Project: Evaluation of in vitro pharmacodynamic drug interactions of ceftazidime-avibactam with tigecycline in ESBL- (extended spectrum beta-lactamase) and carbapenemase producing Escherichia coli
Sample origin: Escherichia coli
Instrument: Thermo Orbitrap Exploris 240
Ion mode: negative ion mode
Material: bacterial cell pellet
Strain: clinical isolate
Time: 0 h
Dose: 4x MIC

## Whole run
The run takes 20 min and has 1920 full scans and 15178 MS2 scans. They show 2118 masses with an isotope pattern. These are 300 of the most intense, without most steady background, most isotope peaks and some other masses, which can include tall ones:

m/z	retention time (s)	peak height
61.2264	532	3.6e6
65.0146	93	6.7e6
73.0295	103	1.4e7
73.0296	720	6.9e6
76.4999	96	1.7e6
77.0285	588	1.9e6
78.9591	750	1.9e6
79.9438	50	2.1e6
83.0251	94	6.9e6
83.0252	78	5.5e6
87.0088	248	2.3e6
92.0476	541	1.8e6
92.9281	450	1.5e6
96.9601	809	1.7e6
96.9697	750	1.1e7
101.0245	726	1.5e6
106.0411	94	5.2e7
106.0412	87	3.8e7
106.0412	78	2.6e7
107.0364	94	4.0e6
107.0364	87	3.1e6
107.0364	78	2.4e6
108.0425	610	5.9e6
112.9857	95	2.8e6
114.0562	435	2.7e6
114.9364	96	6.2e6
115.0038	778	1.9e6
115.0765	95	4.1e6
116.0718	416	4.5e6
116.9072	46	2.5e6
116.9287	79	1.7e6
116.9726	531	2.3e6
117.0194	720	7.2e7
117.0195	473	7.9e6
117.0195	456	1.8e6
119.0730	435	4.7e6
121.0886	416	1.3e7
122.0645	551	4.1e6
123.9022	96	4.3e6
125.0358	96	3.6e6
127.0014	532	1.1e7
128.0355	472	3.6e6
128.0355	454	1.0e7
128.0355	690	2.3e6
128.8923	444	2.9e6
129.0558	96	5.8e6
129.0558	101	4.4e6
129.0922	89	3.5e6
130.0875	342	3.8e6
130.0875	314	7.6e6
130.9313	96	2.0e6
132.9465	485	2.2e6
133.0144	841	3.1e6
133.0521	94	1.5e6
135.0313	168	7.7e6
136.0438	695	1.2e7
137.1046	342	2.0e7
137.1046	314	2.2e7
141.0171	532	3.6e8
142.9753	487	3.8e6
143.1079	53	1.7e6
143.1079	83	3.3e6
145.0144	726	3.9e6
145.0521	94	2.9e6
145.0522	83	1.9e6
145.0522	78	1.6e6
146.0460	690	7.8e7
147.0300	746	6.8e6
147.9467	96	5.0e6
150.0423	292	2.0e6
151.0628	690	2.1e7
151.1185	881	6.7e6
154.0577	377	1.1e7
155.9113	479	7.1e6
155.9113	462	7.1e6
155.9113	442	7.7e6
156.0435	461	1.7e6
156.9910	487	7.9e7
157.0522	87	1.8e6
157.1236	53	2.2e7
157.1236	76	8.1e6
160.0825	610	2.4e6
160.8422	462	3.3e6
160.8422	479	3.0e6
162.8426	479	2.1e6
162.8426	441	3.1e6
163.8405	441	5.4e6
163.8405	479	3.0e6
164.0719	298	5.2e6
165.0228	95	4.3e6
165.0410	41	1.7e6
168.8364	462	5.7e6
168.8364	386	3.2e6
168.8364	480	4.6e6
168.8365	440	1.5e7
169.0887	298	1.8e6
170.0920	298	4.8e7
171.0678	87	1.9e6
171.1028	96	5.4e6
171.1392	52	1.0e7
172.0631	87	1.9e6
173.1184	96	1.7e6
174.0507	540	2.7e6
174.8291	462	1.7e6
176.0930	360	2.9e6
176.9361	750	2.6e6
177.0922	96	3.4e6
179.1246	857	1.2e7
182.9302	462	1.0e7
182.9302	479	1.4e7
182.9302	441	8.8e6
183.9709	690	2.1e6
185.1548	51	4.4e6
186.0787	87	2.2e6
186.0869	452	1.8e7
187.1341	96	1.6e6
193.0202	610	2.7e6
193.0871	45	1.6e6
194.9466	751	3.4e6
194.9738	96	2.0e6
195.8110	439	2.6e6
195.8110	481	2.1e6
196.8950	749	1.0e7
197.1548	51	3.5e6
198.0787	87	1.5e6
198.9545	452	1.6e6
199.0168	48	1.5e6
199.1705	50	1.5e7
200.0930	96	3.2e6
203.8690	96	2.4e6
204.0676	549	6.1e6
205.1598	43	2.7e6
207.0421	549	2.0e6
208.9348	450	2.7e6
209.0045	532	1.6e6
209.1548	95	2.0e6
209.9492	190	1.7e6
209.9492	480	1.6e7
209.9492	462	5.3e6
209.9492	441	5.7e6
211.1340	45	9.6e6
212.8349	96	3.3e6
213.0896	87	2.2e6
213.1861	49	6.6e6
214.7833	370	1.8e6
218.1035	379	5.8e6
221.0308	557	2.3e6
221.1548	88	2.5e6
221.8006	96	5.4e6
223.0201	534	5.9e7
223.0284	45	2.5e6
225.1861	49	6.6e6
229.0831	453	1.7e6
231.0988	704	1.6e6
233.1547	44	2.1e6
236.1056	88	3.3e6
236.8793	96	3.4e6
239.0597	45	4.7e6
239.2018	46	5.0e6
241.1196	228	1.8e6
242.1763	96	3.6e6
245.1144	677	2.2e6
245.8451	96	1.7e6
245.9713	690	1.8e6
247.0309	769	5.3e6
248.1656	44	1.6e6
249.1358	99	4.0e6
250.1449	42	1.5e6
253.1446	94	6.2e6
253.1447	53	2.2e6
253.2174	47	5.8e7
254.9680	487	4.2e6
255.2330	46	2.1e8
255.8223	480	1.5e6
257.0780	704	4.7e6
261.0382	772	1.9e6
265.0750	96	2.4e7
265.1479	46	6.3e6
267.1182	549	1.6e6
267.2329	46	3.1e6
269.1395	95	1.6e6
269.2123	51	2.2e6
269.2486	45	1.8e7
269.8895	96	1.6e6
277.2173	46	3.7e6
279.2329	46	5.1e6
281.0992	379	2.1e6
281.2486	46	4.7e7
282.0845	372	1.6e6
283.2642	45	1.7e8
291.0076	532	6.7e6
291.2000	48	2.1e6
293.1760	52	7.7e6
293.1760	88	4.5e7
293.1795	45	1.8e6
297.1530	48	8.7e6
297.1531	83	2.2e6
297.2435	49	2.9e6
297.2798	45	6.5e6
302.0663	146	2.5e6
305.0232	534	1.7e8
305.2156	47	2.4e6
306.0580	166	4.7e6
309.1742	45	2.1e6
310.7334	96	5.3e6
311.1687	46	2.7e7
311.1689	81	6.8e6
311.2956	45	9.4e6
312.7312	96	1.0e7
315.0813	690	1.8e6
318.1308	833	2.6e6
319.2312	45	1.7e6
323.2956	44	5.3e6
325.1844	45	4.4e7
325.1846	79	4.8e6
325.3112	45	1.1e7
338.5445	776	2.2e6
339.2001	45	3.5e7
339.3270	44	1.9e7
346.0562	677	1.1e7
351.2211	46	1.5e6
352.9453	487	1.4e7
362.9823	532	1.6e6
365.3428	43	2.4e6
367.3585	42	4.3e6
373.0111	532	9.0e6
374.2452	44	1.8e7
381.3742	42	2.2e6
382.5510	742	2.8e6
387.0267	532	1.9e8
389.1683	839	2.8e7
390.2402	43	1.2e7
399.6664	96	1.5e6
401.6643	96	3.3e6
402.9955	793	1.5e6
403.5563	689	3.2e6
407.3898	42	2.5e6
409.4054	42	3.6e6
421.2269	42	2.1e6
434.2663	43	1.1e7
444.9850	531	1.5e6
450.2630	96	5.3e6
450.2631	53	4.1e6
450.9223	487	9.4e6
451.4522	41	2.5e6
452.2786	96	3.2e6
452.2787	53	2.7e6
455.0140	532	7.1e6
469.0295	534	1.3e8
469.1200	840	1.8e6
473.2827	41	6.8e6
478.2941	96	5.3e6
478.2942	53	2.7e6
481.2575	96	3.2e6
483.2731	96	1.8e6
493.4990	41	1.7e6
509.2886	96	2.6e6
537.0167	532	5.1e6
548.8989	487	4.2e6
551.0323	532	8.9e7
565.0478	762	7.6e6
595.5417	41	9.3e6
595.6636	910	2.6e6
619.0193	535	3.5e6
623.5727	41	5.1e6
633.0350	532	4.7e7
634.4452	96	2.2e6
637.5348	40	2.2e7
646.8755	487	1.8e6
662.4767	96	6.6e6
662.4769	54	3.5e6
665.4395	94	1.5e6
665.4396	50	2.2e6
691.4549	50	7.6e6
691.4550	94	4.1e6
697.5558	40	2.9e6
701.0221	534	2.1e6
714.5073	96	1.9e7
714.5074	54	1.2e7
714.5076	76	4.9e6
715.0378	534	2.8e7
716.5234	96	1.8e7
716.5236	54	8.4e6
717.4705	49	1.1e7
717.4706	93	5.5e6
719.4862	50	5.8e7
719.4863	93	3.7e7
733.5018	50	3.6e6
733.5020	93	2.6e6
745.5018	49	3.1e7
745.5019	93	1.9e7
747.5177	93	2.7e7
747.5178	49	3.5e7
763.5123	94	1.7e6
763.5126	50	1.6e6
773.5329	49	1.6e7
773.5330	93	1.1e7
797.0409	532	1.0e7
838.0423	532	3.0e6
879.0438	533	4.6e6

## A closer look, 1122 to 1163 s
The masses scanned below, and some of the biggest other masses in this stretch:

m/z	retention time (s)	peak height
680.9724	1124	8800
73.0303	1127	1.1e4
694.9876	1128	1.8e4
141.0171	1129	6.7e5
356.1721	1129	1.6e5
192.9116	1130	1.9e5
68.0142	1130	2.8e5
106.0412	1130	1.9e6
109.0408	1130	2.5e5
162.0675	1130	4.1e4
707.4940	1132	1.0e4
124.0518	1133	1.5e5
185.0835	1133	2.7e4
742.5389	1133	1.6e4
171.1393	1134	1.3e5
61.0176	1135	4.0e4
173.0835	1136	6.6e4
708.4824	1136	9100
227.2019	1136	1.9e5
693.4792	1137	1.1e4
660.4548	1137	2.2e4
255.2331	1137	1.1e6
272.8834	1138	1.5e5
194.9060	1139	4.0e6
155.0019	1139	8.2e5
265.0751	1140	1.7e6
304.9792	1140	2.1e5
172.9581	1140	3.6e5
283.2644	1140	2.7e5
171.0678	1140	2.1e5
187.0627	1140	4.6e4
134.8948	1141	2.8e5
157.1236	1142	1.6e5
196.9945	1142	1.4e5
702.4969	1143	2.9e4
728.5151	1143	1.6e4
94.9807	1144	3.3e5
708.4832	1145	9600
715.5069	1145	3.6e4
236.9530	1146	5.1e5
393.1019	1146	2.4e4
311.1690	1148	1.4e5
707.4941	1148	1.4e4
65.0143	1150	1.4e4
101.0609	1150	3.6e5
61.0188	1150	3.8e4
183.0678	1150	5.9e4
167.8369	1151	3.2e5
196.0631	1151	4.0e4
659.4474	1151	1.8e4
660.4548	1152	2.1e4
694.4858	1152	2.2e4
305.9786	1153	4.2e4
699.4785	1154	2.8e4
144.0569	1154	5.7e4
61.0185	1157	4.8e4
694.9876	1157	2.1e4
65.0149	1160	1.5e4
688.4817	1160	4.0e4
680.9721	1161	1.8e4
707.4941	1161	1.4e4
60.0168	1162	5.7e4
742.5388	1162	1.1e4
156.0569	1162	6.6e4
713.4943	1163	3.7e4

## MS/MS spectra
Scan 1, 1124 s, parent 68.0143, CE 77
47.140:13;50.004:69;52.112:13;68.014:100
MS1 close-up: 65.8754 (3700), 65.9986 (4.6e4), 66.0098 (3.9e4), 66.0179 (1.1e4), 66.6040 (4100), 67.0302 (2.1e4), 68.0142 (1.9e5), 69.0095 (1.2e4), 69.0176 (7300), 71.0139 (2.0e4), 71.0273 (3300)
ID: C3H2NO-; most likely C3H3NO as [M-H]-. No structure assigned. A better scan would help confirm this. Confidence 0.84.
Peak formulas, by exact mass:
50.004 C3N- loss of H2O
68.014 precursor

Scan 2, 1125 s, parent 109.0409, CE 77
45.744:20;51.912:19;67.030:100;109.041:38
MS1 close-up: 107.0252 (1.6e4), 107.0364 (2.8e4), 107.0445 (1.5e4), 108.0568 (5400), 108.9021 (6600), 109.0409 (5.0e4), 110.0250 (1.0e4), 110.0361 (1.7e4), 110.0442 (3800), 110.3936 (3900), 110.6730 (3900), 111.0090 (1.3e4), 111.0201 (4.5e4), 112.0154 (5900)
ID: C5H5N2O-; most likely C5H6N2O as [M-H]-. No structure assigned. A better scan would help confirm this. Confidence 0.92.
Peak formulas, by exact mass:
67.030 C3H3N2- loss of C2H2O
109.041 precursor
Structure candidates for C5H6N2O [M-H]-, most likely first:
0.08 1-(1H-pyrazol-5-yl)ethanone, CC(=O)c1ccn[nH]1
0.04 1-(1H-imidazol-5-yl)ethanone, CC(=O)c1cnc[nH]1
0.04 1-Acetylimidazole, CC(=O)n1ccnc1
0.84 not listed

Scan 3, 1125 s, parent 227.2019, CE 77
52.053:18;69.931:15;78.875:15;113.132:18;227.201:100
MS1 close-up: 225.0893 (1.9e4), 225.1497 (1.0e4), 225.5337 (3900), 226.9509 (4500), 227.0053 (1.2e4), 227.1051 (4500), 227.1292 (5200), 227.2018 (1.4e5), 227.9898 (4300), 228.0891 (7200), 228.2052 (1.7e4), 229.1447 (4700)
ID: Ion formula C14H27O2-; adduct and structure open.

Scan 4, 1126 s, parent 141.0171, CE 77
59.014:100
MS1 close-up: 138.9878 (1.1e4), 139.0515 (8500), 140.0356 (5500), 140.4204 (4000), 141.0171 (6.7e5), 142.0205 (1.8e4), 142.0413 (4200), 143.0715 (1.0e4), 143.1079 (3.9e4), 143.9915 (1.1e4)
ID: Best ion formula, uncertain: C4H6NaO4-. Another ion of the same compound would help confirm this. Confidence 0.73.
Peak formulas, by exact mass:
59.014 C2H3O2- loss of C2H3NaO2

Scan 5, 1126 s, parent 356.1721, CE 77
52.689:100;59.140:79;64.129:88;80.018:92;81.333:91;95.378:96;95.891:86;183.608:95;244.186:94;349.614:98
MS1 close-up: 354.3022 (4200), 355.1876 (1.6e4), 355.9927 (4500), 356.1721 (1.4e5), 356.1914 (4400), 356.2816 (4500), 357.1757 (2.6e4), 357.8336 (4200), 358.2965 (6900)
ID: Best ion formula, uncertain: C17H26NO7-. A better scan would help confirm this. Much of the strong signal is not assigned to this ion.

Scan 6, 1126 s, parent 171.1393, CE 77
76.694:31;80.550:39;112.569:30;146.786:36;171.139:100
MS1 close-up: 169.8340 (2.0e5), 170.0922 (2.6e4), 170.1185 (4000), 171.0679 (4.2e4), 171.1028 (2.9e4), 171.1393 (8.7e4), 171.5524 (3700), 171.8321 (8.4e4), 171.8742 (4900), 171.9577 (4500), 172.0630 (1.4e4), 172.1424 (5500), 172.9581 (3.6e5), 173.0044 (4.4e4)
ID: Ion formula C10H19O2-; adduct and structure open. A better scan would help confirm this.

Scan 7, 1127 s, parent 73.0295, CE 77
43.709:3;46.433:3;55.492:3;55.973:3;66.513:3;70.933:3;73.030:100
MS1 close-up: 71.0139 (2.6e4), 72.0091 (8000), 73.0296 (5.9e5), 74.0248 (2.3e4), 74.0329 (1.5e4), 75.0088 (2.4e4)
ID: Ion formula C3H5O2-; adduct and structure open. A better scan would help confirm this.

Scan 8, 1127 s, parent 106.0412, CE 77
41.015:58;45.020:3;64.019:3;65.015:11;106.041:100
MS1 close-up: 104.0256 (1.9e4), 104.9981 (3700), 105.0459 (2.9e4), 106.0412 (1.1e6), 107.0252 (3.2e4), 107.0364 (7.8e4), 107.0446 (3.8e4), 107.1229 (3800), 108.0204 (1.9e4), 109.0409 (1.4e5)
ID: C5H4N3-; most likely C5H5N3 as [M-H]-. No structure assigned. Confidence 0.90.
Peak formulas, by exact mass:
64.019 C4H2N- loss of CH2N2
65.015 C3HN2- loss of C2H3N
106.041 precursor
Structure candidates for C5H5N3 [M-H]-, most likely first:
0.10 5-ethynyl-1H-imidazol-2-amine, C#Cc1cnc(N)[nH]1
0.04 CC(CC#N)=NC#N (in silico)
0.86 not listed

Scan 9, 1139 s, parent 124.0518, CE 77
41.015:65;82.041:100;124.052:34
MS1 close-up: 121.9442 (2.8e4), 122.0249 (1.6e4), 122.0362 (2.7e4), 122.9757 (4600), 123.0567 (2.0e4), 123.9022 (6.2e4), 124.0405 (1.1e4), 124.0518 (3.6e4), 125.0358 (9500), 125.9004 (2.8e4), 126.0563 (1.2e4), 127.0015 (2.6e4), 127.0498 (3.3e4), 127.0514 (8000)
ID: C5H6N3O-; most likely C5H7N3O as [M-H]-. No structure assigned. A better scan would help confirm this. Confidence 0.86. The spectrum may be mixed.
Peak formulas, by exact mass:
82.041 C3H4N3- loss of C2H2O
124.052 precursor

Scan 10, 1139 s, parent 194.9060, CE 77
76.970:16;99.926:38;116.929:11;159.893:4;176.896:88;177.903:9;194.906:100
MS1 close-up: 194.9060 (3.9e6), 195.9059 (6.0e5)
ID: Reads as inorganic or metal-containing ion. Confidence 0.80.

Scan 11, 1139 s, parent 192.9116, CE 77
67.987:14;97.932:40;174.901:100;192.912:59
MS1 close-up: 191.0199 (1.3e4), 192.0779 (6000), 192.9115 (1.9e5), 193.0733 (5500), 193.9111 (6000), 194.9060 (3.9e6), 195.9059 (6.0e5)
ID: Reads as inorganic or metal-containing ion. A better scan would help confirm this. Confidence 0.78.

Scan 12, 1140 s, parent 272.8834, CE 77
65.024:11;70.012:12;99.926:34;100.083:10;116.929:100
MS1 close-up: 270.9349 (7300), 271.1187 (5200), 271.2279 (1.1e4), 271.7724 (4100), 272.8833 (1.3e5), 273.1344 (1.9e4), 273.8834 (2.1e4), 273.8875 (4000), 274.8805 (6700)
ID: Reads as inorganic or metal-containing ion. A better scan would help confirm this. Confidence 0.78.

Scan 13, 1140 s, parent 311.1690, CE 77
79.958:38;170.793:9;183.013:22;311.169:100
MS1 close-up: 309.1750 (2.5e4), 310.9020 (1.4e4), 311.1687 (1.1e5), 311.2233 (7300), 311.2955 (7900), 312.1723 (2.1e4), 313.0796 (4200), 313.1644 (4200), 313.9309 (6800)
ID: C17H27O3S-; most likely C17H28O3S as [M-H]-. No structure assigned. Confidence 0.88.
Peak formulas, by exact mass:
183.013 C8H7O3S-
311.169 precursor
Structure candidates for C17H28O3S [M-H]-, most likely first:
0.09 4-undecylbenzenesulfonic acid, CCCCCCCCCCCc1ccc(S(=O)(=O)O)cc1
0.05 2-undecan-4-ylbenzenesulfonic acid, CCCCCCCC(CCC)c1ccccc1S(=O)(=O)O
0.03 3-hexyl-2-pentylbenzenesulfonic acid, CCCCCCc1cccc(S(=O)(=O)O)c1CCCCC
0.03 2-undecylbenzenesulfonic acid, CCCCCCCCCCCc1ccccc1S(=O)(=O)O
0.80 not listed

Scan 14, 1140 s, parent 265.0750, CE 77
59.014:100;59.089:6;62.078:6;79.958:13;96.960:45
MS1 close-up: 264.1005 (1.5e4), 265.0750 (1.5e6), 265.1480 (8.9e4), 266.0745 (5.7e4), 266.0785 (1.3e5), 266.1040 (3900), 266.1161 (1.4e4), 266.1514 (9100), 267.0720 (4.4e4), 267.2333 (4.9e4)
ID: Ion formula C10H17O6S-; adduct and structure open. A better scan would help confirm this. Confidence 0.93.
Peak formulas, by exact mass:
59.014 C2H3O2-
96.960 HO4S-

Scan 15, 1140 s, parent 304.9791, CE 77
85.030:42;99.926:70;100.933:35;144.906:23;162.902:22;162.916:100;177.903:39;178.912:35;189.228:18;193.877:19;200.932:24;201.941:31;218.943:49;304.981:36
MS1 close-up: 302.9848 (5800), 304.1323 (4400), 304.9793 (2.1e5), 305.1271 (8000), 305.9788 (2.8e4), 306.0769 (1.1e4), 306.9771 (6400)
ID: Reads as inorganic or metal-containing ion. Confidence 0.80.

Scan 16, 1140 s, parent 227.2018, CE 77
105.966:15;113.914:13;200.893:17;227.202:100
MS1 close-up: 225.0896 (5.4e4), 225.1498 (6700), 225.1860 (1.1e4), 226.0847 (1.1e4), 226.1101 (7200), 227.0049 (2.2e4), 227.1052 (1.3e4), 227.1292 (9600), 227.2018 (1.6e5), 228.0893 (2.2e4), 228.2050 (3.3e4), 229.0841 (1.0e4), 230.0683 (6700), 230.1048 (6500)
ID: Ion formula C14H27O2-; adduct and structure open.

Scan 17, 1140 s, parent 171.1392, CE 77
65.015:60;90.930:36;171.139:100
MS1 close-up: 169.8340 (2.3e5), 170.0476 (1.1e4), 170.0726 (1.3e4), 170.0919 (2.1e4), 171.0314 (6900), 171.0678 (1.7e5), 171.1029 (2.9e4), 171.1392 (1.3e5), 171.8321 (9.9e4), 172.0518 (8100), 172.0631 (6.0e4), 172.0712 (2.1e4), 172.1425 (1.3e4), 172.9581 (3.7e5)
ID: Ion formula C10H19O2-; adduct and structure open. A better scan would help confirm this. The spectrum may be mixed.

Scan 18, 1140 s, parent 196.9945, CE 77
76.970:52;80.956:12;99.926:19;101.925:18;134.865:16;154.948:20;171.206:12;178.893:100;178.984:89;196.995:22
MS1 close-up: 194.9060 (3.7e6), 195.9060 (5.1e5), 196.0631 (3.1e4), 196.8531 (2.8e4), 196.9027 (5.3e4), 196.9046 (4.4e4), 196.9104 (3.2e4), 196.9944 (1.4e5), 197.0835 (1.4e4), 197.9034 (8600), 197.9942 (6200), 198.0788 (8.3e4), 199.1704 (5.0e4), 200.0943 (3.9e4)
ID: Reads as inorganic or metal-containing ion. Confidence 0.80. The spectrum may be mixed.

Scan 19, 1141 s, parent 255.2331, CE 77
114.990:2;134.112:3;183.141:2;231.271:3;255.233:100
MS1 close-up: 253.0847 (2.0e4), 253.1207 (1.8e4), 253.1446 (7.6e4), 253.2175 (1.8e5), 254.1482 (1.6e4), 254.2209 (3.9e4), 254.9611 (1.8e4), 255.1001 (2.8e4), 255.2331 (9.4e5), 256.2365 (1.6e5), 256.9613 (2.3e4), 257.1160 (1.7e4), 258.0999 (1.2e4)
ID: Ion formula C16H31O2-; adduct and structure open.

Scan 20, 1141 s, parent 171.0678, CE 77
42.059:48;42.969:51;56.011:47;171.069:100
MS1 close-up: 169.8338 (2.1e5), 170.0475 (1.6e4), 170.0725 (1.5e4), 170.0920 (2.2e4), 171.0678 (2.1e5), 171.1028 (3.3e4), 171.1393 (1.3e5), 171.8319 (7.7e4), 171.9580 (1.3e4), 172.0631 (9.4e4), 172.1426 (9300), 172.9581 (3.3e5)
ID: Ion formula C9H7N4-; adduct and structure open. A better scan would help confirm this.

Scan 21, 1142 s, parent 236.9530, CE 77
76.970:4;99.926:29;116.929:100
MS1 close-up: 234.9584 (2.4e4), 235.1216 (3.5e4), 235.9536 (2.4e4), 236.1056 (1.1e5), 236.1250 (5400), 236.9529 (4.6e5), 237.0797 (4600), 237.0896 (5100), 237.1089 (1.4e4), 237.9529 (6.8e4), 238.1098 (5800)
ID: Reads as inorganic or metal-containing ion. A better scan would help confirm this. Confidence 0.78.

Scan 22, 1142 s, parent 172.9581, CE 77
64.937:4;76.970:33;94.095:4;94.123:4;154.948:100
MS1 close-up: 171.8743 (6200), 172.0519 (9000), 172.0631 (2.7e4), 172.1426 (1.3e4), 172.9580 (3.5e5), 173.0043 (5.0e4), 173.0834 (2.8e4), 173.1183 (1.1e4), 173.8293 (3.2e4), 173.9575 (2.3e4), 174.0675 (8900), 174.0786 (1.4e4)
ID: Reads as inorganic or metal-containing ion. Confidence 0.65.

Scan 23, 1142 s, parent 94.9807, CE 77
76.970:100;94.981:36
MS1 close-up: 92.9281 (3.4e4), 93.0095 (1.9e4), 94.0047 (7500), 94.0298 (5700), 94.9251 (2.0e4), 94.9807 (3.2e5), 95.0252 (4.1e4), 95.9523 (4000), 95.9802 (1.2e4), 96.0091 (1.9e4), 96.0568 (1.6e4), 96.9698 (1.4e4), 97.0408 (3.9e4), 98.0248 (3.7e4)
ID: CH3O3S-; most likely CH4O3S as [M-H]-. No structure assigned. A better scan would help confirm this. Confidence 0.78.
Peak formulas, by exact mass:
76.970 CHO2S- loss of H2O
94.981 precursor
Structure candidates for CH4O3S [M-H]-, most likely first:
0.29 Methanesulfonic acid, CS(=O)(=O)O
0.04 C=S(=O)(O)O
0.67 not listed

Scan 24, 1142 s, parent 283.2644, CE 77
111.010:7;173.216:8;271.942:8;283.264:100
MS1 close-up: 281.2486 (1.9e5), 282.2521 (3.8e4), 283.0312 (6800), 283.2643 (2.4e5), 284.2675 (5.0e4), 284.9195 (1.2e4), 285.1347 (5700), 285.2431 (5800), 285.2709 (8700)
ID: Ion formula C18H35O2-; adduct and structure open.

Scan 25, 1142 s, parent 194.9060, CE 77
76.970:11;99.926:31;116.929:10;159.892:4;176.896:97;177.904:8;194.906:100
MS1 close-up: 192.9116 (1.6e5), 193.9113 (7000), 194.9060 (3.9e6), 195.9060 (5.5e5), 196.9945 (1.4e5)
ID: Reads as inorganic or metal-containing ion. Confidence 0.80.

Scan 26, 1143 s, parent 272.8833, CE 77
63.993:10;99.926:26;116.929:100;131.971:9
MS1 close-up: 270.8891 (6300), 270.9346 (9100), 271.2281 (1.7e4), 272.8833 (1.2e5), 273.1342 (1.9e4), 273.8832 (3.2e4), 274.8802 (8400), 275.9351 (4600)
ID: Reads as inorganic or metal-containing ion. Confidence 0.65.

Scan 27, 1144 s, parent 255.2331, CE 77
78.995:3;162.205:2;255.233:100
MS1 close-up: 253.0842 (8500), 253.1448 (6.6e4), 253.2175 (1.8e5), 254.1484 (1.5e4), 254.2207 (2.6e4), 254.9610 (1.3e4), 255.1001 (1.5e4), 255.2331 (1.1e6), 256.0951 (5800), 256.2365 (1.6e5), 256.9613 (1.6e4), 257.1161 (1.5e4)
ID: Ion formula C16H31O2-; adduct and structure open. A better scan would help confirm this.

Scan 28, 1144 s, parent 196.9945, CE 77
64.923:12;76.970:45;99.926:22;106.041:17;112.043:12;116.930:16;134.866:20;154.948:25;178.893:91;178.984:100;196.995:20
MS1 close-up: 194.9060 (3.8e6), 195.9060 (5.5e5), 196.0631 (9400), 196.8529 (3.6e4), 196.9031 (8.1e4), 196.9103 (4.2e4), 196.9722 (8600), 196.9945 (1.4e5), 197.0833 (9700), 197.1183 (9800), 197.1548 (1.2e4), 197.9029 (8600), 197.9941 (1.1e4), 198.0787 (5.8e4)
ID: Reads as inorganic or metal-containing ion. Confidence 0.80. The spectrum may be mixed.

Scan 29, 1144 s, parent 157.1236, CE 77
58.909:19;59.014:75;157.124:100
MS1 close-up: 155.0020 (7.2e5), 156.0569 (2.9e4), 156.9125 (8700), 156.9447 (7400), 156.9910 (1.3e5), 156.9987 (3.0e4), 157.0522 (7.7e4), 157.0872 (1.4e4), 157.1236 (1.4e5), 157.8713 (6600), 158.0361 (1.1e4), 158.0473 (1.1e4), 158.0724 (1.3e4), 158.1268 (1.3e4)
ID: C9H17O2-; most likely C9H18O2 as [M-H]-. No structure assigned. A better scan would help confirm this. Confidence 0.92. The spectrum may be mixed.
Peak formulas, by exact mass:
59.014 C2H3O2- loss of C7H14
157.124 precursor
Structure candidates for C9H18O2 [M-H]-, most likely first:
0.16 3,5,5-trimethyl-hexanoic acid, CC(CC(=O)O)CC(C)(C)C
0.84 not listed

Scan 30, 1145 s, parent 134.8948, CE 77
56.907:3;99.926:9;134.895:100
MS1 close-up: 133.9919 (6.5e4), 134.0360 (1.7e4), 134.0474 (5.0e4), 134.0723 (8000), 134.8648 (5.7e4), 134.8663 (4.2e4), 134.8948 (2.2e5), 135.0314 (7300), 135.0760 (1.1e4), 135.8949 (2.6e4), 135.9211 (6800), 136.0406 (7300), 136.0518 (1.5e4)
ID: Reads as inorganic or metal-containing ion. A better scan would help confirm this. Confidence 0.78.

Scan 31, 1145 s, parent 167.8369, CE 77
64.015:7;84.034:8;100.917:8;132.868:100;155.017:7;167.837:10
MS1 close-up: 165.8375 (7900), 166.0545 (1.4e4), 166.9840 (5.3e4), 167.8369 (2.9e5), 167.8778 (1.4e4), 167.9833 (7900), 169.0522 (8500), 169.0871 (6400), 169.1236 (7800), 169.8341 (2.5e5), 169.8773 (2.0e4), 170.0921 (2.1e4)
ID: Reads as inorganic or metal-containing ion. Confidence 0.65.

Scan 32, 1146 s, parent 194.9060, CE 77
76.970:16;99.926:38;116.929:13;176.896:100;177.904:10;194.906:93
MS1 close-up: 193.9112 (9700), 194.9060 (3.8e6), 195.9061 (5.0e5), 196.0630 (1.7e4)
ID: Reads as inorganic or metal-containing ion. Confidence 0.80.

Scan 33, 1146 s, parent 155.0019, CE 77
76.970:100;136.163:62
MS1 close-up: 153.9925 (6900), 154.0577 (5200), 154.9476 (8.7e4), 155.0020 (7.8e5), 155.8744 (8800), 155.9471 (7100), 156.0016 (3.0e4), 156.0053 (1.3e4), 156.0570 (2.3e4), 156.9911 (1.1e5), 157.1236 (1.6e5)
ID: Ion formula C3H7O5S-; adduct and structure open. A better scan would help confirm this. Confidence 0.93.
Peak formulas, by exact mass:
76.970 CHO2S- loss of C2H6O3
Structure candidates for C3H8O5S [M-H]-, most likely first:
0.09 methyl 2,2-dihydroxyethanesulfonate, COS(=O)(=O)CC(O)O
0.03 LLQ, O=S(=O)(O)CC(O)CO
0.88 not listed

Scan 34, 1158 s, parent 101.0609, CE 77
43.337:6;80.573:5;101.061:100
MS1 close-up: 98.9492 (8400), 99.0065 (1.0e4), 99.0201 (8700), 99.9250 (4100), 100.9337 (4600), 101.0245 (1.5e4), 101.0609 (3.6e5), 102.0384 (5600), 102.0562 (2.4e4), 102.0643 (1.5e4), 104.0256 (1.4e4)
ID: Ion formula C5H9O2-; adduct and structure open. A better scan would help confirm this.

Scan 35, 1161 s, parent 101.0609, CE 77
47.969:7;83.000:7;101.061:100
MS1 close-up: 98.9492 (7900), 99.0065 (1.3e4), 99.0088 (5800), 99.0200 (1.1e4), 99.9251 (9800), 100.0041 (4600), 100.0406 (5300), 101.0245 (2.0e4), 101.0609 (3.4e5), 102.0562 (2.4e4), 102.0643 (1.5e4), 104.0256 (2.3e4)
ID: Ion formula C5H9O2-; adduct and structure open. A better scan would help confirm this.

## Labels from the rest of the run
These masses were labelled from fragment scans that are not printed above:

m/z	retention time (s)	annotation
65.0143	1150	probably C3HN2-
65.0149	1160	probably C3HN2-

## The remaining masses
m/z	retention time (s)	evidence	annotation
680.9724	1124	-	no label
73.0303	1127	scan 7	probably C3H5O2-
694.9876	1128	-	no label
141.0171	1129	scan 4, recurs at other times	tentatively C4H6NaO4- (perhaps background, or a peak's tail)
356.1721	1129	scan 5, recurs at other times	tentatively C17H26NO7- (the spectrum may be mixed) (perhaps background, or a peak's tail)
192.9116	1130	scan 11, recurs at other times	probably an inorganic or metal-containing ion (perhaps background, or a peak's tail)
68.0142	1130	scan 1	probably C3H3NO [M-H]-
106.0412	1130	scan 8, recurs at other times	probably C5H5N3 [M-H]- (perhaps background, or a peak's tail)
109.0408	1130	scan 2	probably C5H6N2O [M-H]-
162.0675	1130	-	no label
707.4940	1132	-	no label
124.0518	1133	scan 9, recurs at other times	probably C5H7N3O [M-H]- (the spectrum may be mixed) (perhaps background, or a peak's tail)
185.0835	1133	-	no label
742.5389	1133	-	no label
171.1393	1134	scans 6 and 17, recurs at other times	probably C10H19O2- (perhaps background, or a peak's tail)
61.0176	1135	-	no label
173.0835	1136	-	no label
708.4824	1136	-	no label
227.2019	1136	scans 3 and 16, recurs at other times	probably C14H27O2- (perhaps background, or a peak's tail)
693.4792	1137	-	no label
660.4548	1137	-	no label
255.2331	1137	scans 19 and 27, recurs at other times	probably C16H31O2- (perhaps background, or a peak's tail)
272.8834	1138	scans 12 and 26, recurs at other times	probably an inorganic or metal-containing ion (perhaps background, or a peak's tail)
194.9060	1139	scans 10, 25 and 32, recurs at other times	probably an inorganic or metal-containing ion (perhaps background, or a peak's tail)
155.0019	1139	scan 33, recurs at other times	probably C3H7O5S- (perhaps background, or a peak's tail)
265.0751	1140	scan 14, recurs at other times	probably C10H17O6S- (perhaps background, or a peak's tail)
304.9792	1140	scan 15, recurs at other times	probably an inorganic or metal-containing ion (perhaps background, or a peak's tail)
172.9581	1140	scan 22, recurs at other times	probably an inorganic or metal-containing ion (perhaps background, or a peak's tail)
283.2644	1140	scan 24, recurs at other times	probably C18H35O2- (perhaps background, or a peak's tail)
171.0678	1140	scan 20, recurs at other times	probably C9H7N4- (perhaps background, or a peak's tail)
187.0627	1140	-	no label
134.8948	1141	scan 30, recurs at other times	probably an inorganic or metal-containing ion (perhaps background, or a peak's tail)
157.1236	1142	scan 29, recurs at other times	probably C9H18O2 [M-H]- (the spectrum may be mixed) (perhaps background, or a peak's tail)
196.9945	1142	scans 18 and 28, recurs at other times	probably an inorganic or metal-containing ion (perhaps background, or a peak's tail)
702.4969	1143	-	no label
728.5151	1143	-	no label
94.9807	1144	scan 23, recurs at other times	probably CH4O3S [M-H]- (perhaps background, or a peak's tail)
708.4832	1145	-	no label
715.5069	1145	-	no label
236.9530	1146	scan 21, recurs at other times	probably an inorganic or metal-containing ion (perhaps background, or a peak's tail)
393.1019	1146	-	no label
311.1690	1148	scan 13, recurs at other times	probably C17H28O3S [M-H]- (perhaps background, or a peak's tail)
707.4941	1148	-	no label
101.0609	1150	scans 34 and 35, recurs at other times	probably C5H9O2- (perhaps background, or a peak's tail)
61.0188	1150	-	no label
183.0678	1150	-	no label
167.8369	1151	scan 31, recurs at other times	probably an inorganic or metal-containing ion (perhaps background, or a peak's tail)
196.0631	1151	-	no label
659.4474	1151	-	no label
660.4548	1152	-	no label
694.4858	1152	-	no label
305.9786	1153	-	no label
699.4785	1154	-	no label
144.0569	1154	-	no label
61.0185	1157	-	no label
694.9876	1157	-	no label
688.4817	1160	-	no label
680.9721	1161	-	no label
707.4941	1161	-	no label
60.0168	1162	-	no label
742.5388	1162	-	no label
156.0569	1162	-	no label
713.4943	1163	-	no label